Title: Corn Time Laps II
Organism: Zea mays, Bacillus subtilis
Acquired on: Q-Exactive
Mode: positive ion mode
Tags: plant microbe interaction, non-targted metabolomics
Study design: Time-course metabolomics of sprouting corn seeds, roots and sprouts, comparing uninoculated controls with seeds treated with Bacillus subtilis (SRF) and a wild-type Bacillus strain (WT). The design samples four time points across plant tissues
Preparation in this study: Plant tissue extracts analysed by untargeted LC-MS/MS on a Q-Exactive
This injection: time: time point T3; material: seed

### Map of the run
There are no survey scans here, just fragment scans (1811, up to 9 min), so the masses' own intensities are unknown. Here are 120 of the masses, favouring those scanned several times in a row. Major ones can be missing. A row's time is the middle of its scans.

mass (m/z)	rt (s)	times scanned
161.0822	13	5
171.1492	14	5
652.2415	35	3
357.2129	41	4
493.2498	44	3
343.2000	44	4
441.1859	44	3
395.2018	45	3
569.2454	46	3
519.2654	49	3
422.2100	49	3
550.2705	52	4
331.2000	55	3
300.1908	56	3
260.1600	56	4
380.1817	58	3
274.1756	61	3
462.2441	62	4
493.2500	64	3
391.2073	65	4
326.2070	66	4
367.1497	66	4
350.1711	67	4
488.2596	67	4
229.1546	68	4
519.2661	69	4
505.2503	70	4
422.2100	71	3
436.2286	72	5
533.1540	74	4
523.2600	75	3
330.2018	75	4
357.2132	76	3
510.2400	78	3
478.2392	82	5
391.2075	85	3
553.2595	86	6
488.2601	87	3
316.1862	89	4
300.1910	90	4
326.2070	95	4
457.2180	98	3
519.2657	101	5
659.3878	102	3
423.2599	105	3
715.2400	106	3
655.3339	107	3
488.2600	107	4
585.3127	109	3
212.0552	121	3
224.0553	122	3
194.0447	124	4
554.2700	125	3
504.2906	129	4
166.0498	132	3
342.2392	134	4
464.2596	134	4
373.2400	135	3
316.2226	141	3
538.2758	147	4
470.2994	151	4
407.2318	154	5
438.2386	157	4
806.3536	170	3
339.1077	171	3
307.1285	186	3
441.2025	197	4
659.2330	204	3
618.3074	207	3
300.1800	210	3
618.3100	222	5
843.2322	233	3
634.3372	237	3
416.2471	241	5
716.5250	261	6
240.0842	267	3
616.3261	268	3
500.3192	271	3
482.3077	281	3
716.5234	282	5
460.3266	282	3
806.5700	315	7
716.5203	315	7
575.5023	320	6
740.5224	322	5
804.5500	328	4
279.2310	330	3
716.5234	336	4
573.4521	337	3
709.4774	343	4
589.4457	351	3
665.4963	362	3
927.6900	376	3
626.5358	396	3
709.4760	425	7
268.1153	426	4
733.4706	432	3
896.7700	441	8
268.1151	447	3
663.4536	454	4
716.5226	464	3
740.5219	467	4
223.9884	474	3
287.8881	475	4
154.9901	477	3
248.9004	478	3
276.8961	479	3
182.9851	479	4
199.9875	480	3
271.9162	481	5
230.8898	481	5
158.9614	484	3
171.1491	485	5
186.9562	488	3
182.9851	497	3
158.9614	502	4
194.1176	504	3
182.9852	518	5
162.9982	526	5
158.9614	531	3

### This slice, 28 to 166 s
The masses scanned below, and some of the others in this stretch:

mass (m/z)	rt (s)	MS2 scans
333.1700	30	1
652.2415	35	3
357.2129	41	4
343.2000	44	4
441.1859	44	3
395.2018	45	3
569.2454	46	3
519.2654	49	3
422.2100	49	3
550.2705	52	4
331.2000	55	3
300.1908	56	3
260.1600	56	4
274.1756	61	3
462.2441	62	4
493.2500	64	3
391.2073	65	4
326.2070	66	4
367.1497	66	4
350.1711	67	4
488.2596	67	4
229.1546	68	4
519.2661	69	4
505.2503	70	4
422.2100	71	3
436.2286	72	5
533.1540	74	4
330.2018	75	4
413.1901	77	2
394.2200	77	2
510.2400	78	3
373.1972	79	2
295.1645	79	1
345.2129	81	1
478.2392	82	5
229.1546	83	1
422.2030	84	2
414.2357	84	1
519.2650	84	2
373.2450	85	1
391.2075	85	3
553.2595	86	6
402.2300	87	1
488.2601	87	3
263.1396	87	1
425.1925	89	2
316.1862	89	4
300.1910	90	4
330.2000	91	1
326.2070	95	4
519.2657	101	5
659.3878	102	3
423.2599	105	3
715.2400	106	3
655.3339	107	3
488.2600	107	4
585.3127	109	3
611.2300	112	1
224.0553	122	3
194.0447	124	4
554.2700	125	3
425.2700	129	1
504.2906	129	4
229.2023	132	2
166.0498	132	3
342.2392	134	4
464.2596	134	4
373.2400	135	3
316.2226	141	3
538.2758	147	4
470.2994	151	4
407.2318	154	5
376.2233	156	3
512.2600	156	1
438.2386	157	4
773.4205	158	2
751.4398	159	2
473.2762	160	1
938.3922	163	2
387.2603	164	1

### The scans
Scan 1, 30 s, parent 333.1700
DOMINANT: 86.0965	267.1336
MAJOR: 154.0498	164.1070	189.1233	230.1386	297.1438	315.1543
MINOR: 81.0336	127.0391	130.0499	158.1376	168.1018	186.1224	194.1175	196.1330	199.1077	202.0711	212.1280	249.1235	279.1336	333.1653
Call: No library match. No confident formula. By mass alone: 164.1070 C10H14NO+, 130.0499 C5H8NO3+, 86.0965 C5H12N+, 81.0336 C5H5O+.

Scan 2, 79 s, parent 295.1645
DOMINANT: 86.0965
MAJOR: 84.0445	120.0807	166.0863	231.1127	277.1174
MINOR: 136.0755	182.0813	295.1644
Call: [M+H]+ of C15H22N2O4; a weak lead is H-Leu-Tyr-OH, CC(C)CC(N)C(=O)NC(Cc1ccc(O)cc1)C(=O)O or something close to it. Class: Carboxylic acids and derivatives.
Assigned peaks: 84.0445 = C4H6NO+; 86.0965 = C5H12N+; 120.0807 = C8H10N+; 136.0755 = C8H10NO+; 166.0863 = C9H12NO2+; 182.0813 = C9H12NO3+; 231.1127 = C13H15N2O2+; 295.1644 = C15H23N2O4+ precursor

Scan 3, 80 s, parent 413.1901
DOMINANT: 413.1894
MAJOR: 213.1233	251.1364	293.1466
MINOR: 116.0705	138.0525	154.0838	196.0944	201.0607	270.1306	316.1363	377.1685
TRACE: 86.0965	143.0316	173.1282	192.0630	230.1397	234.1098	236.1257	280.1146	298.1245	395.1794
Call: Ion formula probably C17H30N2NaO8+.
Assigned peaks: 86.0965 = C5H12N+; 116.0705 = C5H10NO2+; 138.0525 = C5H9NNaO2+; 143.0316 = C4H8NaO4+; 154.0838 = C6H13NNaO2+; 173.1282 = C8H17N2O2+; 192.0630 = C8H11NNaO3+; 196.0944 = C8H15NNaO3+; 201.0607 = C5H13O8+; 213.1233 = C10H17N2O3+; 230.1397 = C11H20NO4+; 234.1098 = C11H17NNaO3+; 236.1257 = C11H19NNaO3+; 251.1364 = C11H20N2NaO3+; 270.1306 = C11H21NNaO5+; 280.1146 = C12H19NNaO5+; 293.1466 = C13H22N2NaO4+; 298.1245 = C12H21NNaO6+; 316.1363 = C12H23NNaO7+; 395.1794 = C17H28N2NaO7+; 413.1894 = C17H30N2NaO8+ precursor

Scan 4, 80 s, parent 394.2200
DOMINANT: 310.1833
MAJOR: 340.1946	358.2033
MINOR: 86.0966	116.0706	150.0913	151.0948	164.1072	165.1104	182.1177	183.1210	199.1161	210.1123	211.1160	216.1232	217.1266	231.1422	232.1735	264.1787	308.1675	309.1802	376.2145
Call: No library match. No confident formula. By mass alone: 164.1072 C10H14NO+, 150.0913 C9H12NO+, 116.0706 C5H10NO2+, 86.0966 C5H12N+.

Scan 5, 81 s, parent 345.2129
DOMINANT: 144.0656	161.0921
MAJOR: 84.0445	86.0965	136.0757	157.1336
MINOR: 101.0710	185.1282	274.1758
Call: Likely formula C15H28N4O5 ([M+H]+, ion C15H29N4O5+).
Assigned peaks: 84.0445 = C4H6NO+; 86.0965 = C5H12N+; 101.0710 = C4H9N2O+; 136.0757 = C8H10NO+; 144.0656 = C6H10NO3+; 157.1336 = C8H17N2O+; 161.0921 = C6H13N2O3+; 185.1282 = C9H17N2O2+; 274.1758 = C12H24N3O4+

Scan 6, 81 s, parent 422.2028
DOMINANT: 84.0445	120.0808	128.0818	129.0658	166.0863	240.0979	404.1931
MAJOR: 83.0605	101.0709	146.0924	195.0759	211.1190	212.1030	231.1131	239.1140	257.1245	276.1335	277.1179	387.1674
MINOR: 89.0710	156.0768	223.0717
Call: Likely Gln-Gln-Phe, NC(=O)CCC(N)C(=O)NC(CCC(N)=O)C(=O)NC(Cc1ccccc1)C(=O)O or a close isomer (C19H27N5O6, [M+H]+).
Assigned peaks: 83.0605 = C4H7N2+; 84.0445 = C4H6NO+; 89.0710 = C3H9N2O+; 101.0709 = C4H9N2O+; 120.0808 = C8H10N+; 128.0818 = C5H10N3O+; 129.0658 = C5H9N2O2+; 146.0924 = C5H12N3O2+; 156.0768 = C6H10N3O2+; 166.0863 = C9H12NO2+; 195.0759 = C9H11N2O3+; 211.1190 = C9H15N4O2+; 212.1030 = C9H14N3O3+; 223.0717 = C10H11N2O4+; 231.1131 = C13H15N2O2+; 239.1140 = C10H15N4O3+; 240.0979 = C10H14N3O4+; 257.1245 = C10H17N4O4+; 276.1335 = C14H18N3O3+; 277.1179 = C14H17N2O4+; 387.1674 = C19H23N4O5+; 404.1931 = C19H26N5O5+

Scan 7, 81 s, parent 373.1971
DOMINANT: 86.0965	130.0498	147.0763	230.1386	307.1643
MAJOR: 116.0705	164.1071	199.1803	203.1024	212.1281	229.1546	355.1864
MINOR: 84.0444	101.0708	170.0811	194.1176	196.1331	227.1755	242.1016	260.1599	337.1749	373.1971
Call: Composition C17H29N2O7+; not identified further. A better scan would help confirm this.
Assigned peaks: 84.0444 = C4H6NO+; 86.0965 = C5H12N+; 101.0708 = C4H9N2O+; 116.0705 = C5H10NO2+; 130.0498 = C5H8NO3+; 147.0763 = C5H11N2O3+; 164.1071 = C10H14NO+; 170.0811 = C8H12NO3+; 194.1176 = C11H16NO2+; 196.1331 = C11H18NO2+; 199.1803 = C11H23N2O+; 203.1024 = C8H15N2O4+; 212.1281 = C11H18NO3+; 227.1755 = C12H23N2O2+; 229.1546 = C11H21N2O3+; 230.1386 = C11H20NO4+; 242.1016 = C11H16NO5+; 307.1643 = C16H23N2O4+; 337.1749 = C17H25N2O5+; 355.1864 = C17H27N2O6+; 373.1971 = C17H29N2O7+ precursor

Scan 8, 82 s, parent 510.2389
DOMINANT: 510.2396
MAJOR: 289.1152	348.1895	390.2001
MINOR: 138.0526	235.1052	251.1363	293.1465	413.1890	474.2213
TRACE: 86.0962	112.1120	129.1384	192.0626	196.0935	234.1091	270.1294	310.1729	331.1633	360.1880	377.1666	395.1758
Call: Likely formula C22H37N3O9 ([M+Na]+, ion C22H37N3NaO9+).
Assigned peaks: 86.0962 = C5H12N+; 112.1120 = C7H14N+; 129.1384 = C7H17N2+; 138.0526 = C5H9NNaO2+; 192.0626 = C8H11NNaO3+; 235.1052 = C10H16N2NaO3+; 251.1363 = C11H20N2NaO3+; 270.1294 = C8H20N3O7+; 289.1152 = C13H18N2NaO4+; 293.1465 = C13H22N2NaO4+; 310.1729 = C13H25N3NaO4+; 331.1633 = C16H24N2NaO4+; 348.1895 = C16H27N3NaO4+; 360.1880 = C17H27N3NaO4+; 377.1666 = C17H26N2NaO6+; 413.1890 = C17H30N2NaO8+; 510.2396 = C22H37N3NaO9+ precursor
Possible structures for C22H37N3O9 [M+Na]+ (probability): CC(C)CC(NCC(=O)C(O)C(O)C(O)CO)C(=O)N1CCCC1C(=O)N1CCCC1C(=O)O (in silico): 0.12; CCC(C)C(NCC(=O)C(O)C(O)C(O)CO)C(=O)N1CCCC1C(=O)N1CCCC1C(=O)O (in silico): 0.06; something else: 0.82

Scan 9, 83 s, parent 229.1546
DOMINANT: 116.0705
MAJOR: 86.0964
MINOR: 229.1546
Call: Likely formula C11H20N2O3 ([M+H]+, ion C11H21N2O3+).
Assigned peaks: 86.0964 = C5H12N+; 116.0705 = C5H10NO2+; 229.1546 = C11H21N2O3+ precursor
Possible structures for C11H20N2O3 [M+H]+ (probability): H-Ile-Pro-OH, CCC(C)C(N)C(=O)N1CCCC1C(=O)O: 0.29; Leucylproline, CC(C)CC(N)C(=O)N1CCCC1C(=O)O: 0.17; something else: 0.54

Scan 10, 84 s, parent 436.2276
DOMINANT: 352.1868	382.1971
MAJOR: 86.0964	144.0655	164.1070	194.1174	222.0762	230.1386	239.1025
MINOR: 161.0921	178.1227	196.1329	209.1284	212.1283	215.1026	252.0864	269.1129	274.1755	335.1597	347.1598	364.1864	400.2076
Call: Likely formula C18H33N3O9 ([M+H]+, ion C18H34N3O9+).
Assigned peaks: 86.0964 = C5H12N+; 144.0655 = C6H10NO3+; 161.0921 = C6H13N2O3+; 164.1070 = C10H14NO+; 178.1227 = C11H16NO+; 194.1174 = C11H16NO2+; 196.1329 = C11H18NO2+; 209.1284 = C11H17N2O2+; 212.1283 = C11H18NO3+; 215.1026 = C9H15N2O4+; 222.0762 = C11H12NO4+; 230.1386 = C11H20NO4+; 239.1025 = C11H15N2O4+; 274.1755 = C12H24N3O4+; 335.1597 = C17H23N2O5+; 347.1598 = C18H23N2O5+; 352.1868 = C17H26N3O5+; 364.1864 = C18H26N3O5+; 382.1971 = C18H28N3O6+; 400.2076 = C18H30N3O7+

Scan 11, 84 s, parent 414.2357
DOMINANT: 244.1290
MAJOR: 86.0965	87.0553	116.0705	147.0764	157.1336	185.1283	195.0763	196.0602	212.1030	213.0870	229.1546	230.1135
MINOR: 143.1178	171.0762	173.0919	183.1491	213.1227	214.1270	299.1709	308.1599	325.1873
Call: Likely formula C18H31N5O6 ([M+H]+, ion C18H32N5O6+).
Assigned peaks: 86.0965 = C5H12N+; 87.0553 = C3H7N2O+; 116.0705 = C5H10NO2+; 143.1178 = C7H15N2O+; 147.0764 = C5H11N2O3+; 157.1336 = C8H17N2O+; 171.0762 = C7H11N2O3+; 173.0919 = C7H13N2O3+; 183.1491 = C10H19N2O+; 185.1283 = C9H17N2O2+; 195.0763 = C9H11N2O3+; 196.0602 = C9H10NO4+; 212.1030 = C9H14N3O3+; 213.0870 = C9H13N2O4+; 213.1227 = C10H17N2O3+; 229.1546 = C11H21N2O3+; 230.1135 = C9H16N3O4+; 244.1290 = C10H18N3O4+; 299.1709 = C13H23N4O4+; 308.1599 = C15H22N3O4+; 325.1873 = C15H25N4O4+

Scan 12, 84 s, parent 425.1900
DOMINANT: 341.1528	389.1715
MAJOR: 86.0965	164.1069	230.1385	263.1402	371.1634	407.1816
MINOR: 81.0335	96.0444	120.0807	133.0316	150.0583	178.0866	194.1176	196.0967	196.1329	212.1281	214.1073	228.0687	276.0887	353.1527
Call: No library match. No confident formula. By mass alone: 120.0807 C8H10N+, 96.0444 C5H6NO+, 86.0965 C5H12N+, 81.0335 C5H5O+.

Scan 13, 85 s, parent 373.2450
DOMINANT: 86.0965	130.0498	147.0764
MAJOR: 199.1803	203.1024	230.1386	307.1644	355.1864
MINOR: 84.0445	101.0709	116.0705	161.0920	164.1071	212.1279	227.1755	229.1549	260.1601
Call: Likely formula C17H32N4O5 ([M+H]+, ion C17H33N4O5+).
Assigned peaks: 84.0445 = C4H6NO+; 86.0965 = C5H12N+; 101.0709 = C4H9N2O+; 116.0705 = C5H10NO2+; 130.0498 = C5H8NO3+; 147.0764 = C5H11N2O3+; 161.0920 = C6H13N2O3+; 164.1071 = C10H14NO+; 199.1803 = C11H23N2O+; 203.1024 = C8H15N2O4+; 212.1279 = C11H18NO3+; 227.1755 = C12H23N2O2+; 229.1549 = C11H21N2O3+; 230.1386 = C11H20NO4+; 260.1601 = C11H22N3O4+
Possible structures for C17H32N4O5 [M+H]+ (probability): Leu-Leu-Gln, CC(C)CC(N)C(=O)NC(CC(C)C)C(=O)NC(CCC(N)=O)C(=O)O: 0.12; Ile-Ile-Gln, CCC(C)C(N)C(=O)NC(C(=O)NC(CCC(N)=O)C(=O)O)C(C)CC: 0.09; Leu-Ile-Gln, CCC(C)C(NC(=O)C(N)CC(C)C)C(=O)NC(CCC(N)=O)C(=O)O: 0.08; Ile-Leu-Gln, CCC(C)C(N)C(=O)NC(CC(C)C)C(=O)NC(CCC(N)=O)C(=O)O: 0.07; something else: 0.64

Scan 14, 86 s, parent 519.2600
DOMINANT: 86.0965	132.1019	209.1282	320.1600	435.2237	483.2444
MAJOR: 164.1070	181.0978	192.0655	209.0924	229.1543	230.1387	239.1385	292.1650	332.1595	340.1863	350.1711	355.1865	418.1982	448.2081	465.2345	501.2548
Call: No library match. No confident formula. By mass alone: 164.1070 C10H14NO+, 86.0965 C5H12N+.

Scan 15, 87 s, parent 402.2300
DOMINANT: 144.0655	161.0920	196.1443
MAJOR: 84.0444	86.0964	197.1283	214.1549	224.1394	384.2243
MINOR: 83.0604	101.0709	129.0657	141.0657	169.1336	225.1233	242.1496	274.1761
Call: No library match. No confident formula. By mass alone: 161.0920 C6H13N2O3+, 144.0655 C6H10NO3+, 141.0657 C6H9N2O2+, 129.0657 C5H9N2O2+, 101.0709 C4H9N2O+, 86.0964 C5H12N+, 84.0444 C4H6NO+, 83.0604 C4H7N2+.

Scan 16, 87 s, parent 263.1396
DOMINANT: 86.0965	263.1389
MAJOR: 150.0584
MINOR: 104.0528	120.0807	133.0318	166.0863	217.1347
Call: Ion formula probably C14H19N2O3+. May be an in-source fragment.
Assigned peaks: 86.0965 = C5H12N+; 120.0807 = C8H10N+; 166.0863 = C9H12NO2+; 217.1347 = C13H17N2O+; 263.1389 = C14H19N2O3+ precursor

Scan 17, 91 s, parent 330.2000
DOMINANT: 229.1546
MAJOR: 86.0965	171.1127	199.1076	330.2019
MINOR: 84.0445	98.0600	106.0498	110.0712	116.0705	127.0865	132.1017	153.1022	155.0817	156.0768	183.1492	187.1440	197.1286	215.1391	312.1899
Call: Likely formula C15H27N3O5 ([M+H]+, ion C15H28N3O5+).
Assigned peaks: 84.0445 = C4H6NO+; 86.0965 = C5H12N+; 98.0600 = C5H8NO+; 106.0498 = C3H8NO3+; 110.0712 = C5H8N3+; 116.0705 = C5H10NO2+; 127.0865 = C6H11N2O+; 132.1017 = C6H14NO2+; 153.1022 = C8H13N2O+; 155.0817 = C7H11N2O2+; 156.0768 = C6H10N3O2+; 171.1127 = C8H15N2O2+; 183.1492 = C10H19N2O+; 187.1440 = C9H19N2O2+; 197.1286 = C10H17N2O2+; 199.1076 = C9H15N2O3+; 215.1391 = C10H19N2O3+; 229.1546 = C11H21N2O3+; 330.2019 = C15H28N3O5+ precursor
Possible structures for C15H27N3O5 [M+H]+ (probability): Thr-Pro-Ile, CCC(C)C(NC(=O)C1CCCN1C(=O)C(N)C(C)O)C(=O)O: 0.19; Thr-Pro-Leu, CC(C)CC(NC(=O)C1CCCN1C(=O)C(N)C(C)O)C(=O)O: 0.05; something else: 0.76

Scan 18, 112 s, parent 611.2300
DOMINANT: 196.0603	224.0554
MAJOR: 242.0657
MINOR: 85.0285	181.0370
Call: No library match. Tentative formulas, best first: C24H39N2O16+, score 0.40.

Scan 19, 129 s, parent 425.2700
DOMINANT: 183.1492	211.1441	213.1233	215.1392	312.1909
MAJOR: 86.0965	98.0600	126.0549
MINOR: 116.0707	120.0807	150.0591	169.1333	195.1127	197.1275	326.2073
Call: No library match. No confident formula. By mass alone: 120.0807 C8H10N+, 116.0707 C5H10NO2+, 98.0600 C5H8NO+, 86.0965 C5H12N+.

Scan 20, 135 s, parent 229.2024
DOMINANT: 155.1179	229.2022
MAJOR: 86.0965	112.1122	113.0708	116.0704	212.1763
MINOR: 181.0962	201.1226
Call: Likely formula C11H24N4O ([M+H]+, ion C11H25N4O+).
Assigned peaks: 86.0965 = C5H12N+; 112.1122 = C7H14N+; 113.0708 = C5H9N2O+; 155.1179 = C8H15N2O+; 212.1763 = C11H22N3O+; 229.2022 = C11H25N4O+ precursor
Possible structures for C11H24N4O [M+H]+ (probability): NCCCNCCCCN1CCCNC1=O (in silico): 0.15; N-(3-aminopropyl)-N'-(3-isocyanatopropyl)butane-1,4-diamine, NCCCNCCCCNCCCN=C=O: 0.03; something else: 0.82

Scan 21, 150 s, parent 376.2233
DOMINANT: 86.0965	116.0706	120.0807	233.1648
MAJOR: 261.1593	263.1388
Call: [M+H]+ of C20H29N3O4; a weak lead is Leu-Phe-Pro, CC(C)CC(N)C(=O)NC(Cc1ccccc1)C(=O)N1CCCC1C(=O)O or something close to it. Class: Carboxylic acids and derivatives.
Assigned peaks: 86.0965 = C5H12N+; 116.0706 = C5H10NO2+; 120.0807 = C8H10N+; 233.1648 = C14H21N2O+; 261.1593 = C15H21N2O2+; 263.1388 = C14H19N2O3+
Possible structures for C20H29N3O4 [M+H]+ (probability): Leu-Phe-Pro, CC(C)CC(N)C(=O)NC(Cc1ccccc1)C(=O)N1CCCC1C(=O)O: 0.25; Ile-Phe-Pro, CCC(C)C(N)C(=O)NC(Cc1ccccc1)C(=O)N1CCCC1C(=O)O: 0.09; Phe-Leu-Pro, CC(C)CC(NC(=O)C(N)Cc1ccccc1)C(=O)N1CCCC1C(=O)O: 0.04; Phe-Ile-Pro, CCC(C)C(NC(=O)C(N)Cc1ccccc1)C(=O)N1CCCC1C(=O)O: 0.04; something else: 0.58

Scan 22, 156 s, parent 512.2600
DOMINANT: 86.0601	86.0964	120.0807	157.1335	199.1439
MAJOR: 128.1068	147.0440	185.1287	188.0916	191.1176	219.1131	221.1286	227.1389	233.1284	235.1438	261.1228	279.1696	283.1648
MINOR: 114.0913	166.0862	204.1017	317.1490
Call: Likely formula C24H37N3O9 ([M+H]+, ion C24H38N3O9+).
Assigned peaks: 86.0601 = C4H8NO+; 86.0964 = C5H12N+; 114.0913 = C6H12NO+; 120.0807 = C8H10N+; 128.1068 = C7H14NO+; 147.0440 = C9H7O2+; 157.1335 = C8H17N2O+; 166.0862 = C9H12NO2+; 185.1287 = C9H17N2O2+; 188.0916 = C8H14NO4+; 191.1176 = C11H15N2O+; 199.1439 = C10H19N2O2+; 204.1017 = C12H14NO2+; 219.1131 = C12H15N2O2+; 221.1286 = C12H17N2O2+; 227.1389 = C11H19N2O3+; 233.1284 = C13H17N2O2+; 235.1438 = C13H19N2O2+; 261.1228 = C14H17N2O3+; 279.1696 = C15H23N2O3+; 283.1648 = C14H23N2O4+; 317.1490 = C17H21N2O4+

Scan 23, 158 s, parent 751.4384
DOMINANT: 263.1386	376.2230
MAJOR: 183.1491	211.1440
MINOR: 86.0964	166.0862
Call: Elutes with scan 21, and together they fit one molecule, C20H29N3O4, as [M+H]+ there and [2M+H]+ here. That would make the ion C40H59N6O8+.
Assigned peaks: 86.0964 = C5H12N+; 166.0862 = C9H12NO2+; 183.1491 = C10H19N2O+; 211.1440 = C11H19N2O2+; 263.1386 = C14H19N2O3+; 376.2230 = C20H30N3O4+

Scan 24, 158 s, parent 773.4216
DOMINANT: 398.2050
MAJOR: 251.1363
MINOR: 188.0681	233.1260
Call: Elutes with scan 21, and together they fit one molecule, C20H29N3O4, as [M+H]+ there and [2M+Na]+ here. The ion is then C40H58N6NaO8+.
Assigned peaks: 188.0681 = C9H11NNaO2+; 233.1260 = C11H18N2NaO2+

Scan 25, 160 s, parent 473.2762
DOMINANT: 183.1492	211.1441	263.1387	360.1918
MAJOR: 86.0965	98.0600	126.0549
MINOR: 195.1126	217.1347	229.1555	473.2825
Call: Likely formula C25H36N4O5 ([M+H]+, ion C25H37N4O5+). Class: Polypeptides.
Assigned peaks: 86.0965 = C5H12N+; 98.0600 = C5H8NO+; 126.0549 = C6H8NO2+; 183.1492 = C10H19N2O+; 195.1126 = C10H15N2O2+; 211.1441 = C11H19N2O2+; 229.1555 = C11H21N2O3+; 263.1387 = C14H19N2O3+; 360.1918 = C19H26N3O4+
Possible structures for C25H36N4O5 [M+H]+ (probability): CCC(C)C(N)C(=O)N1CCCC1C(=O)N1CCCC1C(=O)NC(Cc1ccccc1)C(=O)O (in silico): 0.10; CC(C)CC(N)C(=O)N1CCCC1C(=O)N1CCCC1C(=O)NC(Cc1ccccc1)C(=O)O (in silico): 0.08; something else: 0.82

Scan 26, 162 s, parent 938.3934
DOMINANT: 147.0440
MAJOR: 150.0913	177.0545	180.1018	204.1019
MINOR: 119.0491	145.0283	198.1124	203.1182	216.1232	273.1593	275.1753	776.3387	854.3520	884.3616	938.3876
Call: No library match. No confident formula. Precursor loses 3 H2O to 884.3616. By mass alone: 150.0913 C9H12NO+.

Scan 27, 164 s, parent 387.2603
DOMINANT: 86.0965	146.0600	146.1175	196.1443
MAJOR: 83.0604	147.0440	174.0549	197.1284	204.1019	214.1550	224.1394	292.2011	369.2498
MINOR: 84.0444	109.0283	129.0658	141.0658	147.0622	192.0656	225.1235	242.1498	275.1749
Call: Likely formula C18H34N4O5 ([M+H]+, ion C18H35N4O5+).
Assigned peaks: 83.0604 = C4H7N2+; 84.0444 = C4H6NO+; 86.0965 = C5H12N+; 109.0283 = C6H5O2+; 129.0658 = C5H9N2O2+; 141.0658 = C6H9N2O2+; 146.0600 = C9H8NO+; 146.1175 = C7H16NO2+; 147.0440 = C9H7O2+; 174.0549 = C10H8NO2+; 192.0656 = C10H10NO3+; 196.1443 = C10H18N3O+; 197.1284 = C10H17N2O2+; 204.1019 = C12H14NO2+; 214.1550 = C10H20N3O2+; 224.1394 = C11H18N3O2+; 225.1235 = C11H17N2O3+; 242.1498 = C11H20N3O3+; 275.1749 = C16H23N2O2+; 292.2011 = C16H26N3O2+; 369.2498 = C18H33N4O4+

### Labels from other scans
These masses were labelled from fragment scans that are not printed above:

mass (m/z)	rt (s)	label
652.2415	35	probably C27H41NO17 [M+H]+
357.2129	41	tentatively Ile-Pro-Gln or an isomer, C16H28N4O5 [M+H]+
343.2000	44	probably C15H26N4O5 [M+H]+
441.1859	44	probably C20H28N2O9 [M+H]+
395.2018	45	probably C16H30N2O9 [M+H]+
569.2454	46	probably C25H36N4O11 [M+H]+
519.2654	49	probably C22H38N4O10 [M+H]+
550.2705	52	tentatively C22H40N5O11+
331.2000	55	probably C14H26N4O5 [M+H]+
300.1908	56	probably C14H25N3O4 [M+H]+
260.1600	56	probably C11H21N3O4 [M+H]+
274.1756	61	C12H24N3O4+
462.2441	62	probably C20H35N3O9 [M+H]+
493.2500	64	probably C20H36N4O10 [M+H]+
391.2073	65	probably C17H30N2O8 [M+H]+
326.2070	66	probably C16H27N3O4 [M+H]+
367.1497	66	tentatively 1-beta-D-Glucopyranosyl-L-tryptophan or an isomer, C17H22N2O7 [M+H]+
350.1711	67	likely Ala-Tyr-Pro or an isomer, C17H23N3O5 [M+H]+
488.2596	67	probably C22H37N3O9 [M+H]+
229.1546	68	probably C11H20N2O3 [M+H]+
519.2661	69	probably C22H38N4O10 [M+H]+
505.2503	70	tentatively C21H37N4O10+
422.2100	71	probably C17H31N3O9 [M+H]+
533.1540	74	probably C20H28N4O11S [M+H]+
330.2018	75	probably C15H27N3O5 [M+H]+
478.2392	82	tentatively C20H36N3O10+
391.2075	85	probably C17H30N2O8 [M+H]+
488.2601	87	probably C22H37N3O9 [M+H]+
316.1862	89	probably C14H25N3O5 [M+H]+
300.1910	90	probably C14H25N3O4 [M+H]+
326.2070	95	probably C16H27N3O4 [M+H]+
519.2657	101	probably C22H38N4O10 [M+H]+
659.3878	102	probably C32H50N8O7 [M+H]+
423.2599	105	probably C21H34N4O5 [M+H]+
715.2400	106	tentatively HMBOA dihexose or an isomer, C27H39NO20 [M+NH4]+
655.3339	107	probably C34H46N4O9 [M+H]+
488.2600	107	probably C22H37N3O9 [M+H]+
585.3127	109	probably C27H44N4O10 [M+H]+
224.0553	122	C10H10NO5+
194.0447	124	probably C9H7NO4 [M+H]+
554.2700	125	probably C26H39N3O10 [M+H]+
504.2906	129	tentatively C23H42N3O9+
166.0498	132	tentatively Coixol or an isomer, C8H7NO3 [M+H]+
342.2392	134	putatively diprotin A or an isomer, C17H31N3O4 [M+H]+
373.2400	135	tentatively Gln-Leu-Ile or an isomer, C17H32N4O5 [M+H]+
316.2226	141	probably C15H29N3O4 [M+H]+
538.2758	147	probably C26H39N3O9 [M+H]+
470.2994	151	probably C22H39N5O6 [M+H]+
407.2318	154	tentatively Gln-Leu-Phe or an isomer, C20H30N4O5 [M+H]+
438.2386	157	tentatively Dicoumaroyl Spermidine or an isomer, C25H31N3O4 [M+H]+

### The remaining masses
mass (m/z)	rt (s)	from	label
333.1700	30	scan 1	unlabelled
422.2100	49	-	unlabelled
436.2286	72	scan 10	probably C18H33N3O9 [M+H]+
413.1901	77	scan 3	tentatively C17H30N2NaO8+
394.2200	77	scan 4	unlabelled
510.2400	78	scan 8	probably C22H37N3O9 [M+Na]+
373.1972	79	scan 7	probably C17H29N2O7+
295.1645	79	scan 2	tentatively H-Leu-Tyr-OH or an isomer, C15H22N2O4 [M+H]+
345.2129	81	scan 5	probably C15H28N4O5 [M+H]+
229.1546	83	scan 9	probably C11H20N2O3 [M+H]+
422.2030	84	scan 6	likely Gln-Gln-Phe or an isomer, C19H27N5O6 [M+H]+
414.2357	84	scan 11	probably C18H31N5O6 [M+H]+
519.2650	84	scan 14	unlabelled
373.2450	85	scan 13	probably C17H32N4O5 [M+H]+
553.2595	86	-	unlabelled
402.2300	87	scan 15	unlabelled
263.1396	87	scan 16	tentatively C14H19N2O3+
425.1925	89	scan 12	unlabelled
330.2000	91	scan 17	probably C15H27N3O5 [M+H]+
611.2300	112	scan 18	unlabelled
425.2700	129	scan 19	unlabelled
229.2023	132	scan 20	probably C11H24N4O [M+H]+
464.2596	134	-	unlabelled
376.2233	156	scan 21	tentatively Leu-Phe-Pro or an isomer, C20H29N3O4 [M+H]+
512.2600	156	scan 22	probably C24H37N3O9 [M+H]+
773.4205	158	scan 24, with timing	probably [2M+Na]+ of the molecule that gives 376.2233 (tentatively Leu-Phe-Pro or an isomer)
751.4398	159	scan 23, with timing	probably [2M+H]+ of the molecule that gives 376.2233 (tentatively Leu-Phe-Pro or an isomer)
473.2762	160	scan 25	probably C25H36N4O5 [M+H]+
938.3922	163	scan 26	unlabelled
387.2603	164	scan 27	probably C18H34N4O5 [M+H]+

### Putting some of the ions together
- At 156 s, 3 masses probably come from one molecule, tentatively Leu-Phe-Pro or an isomer (C20H29N3O4): 376.2233 [M+H]+, 751.4398 [2M+H]+ and 773.4205 [2M+Na]+.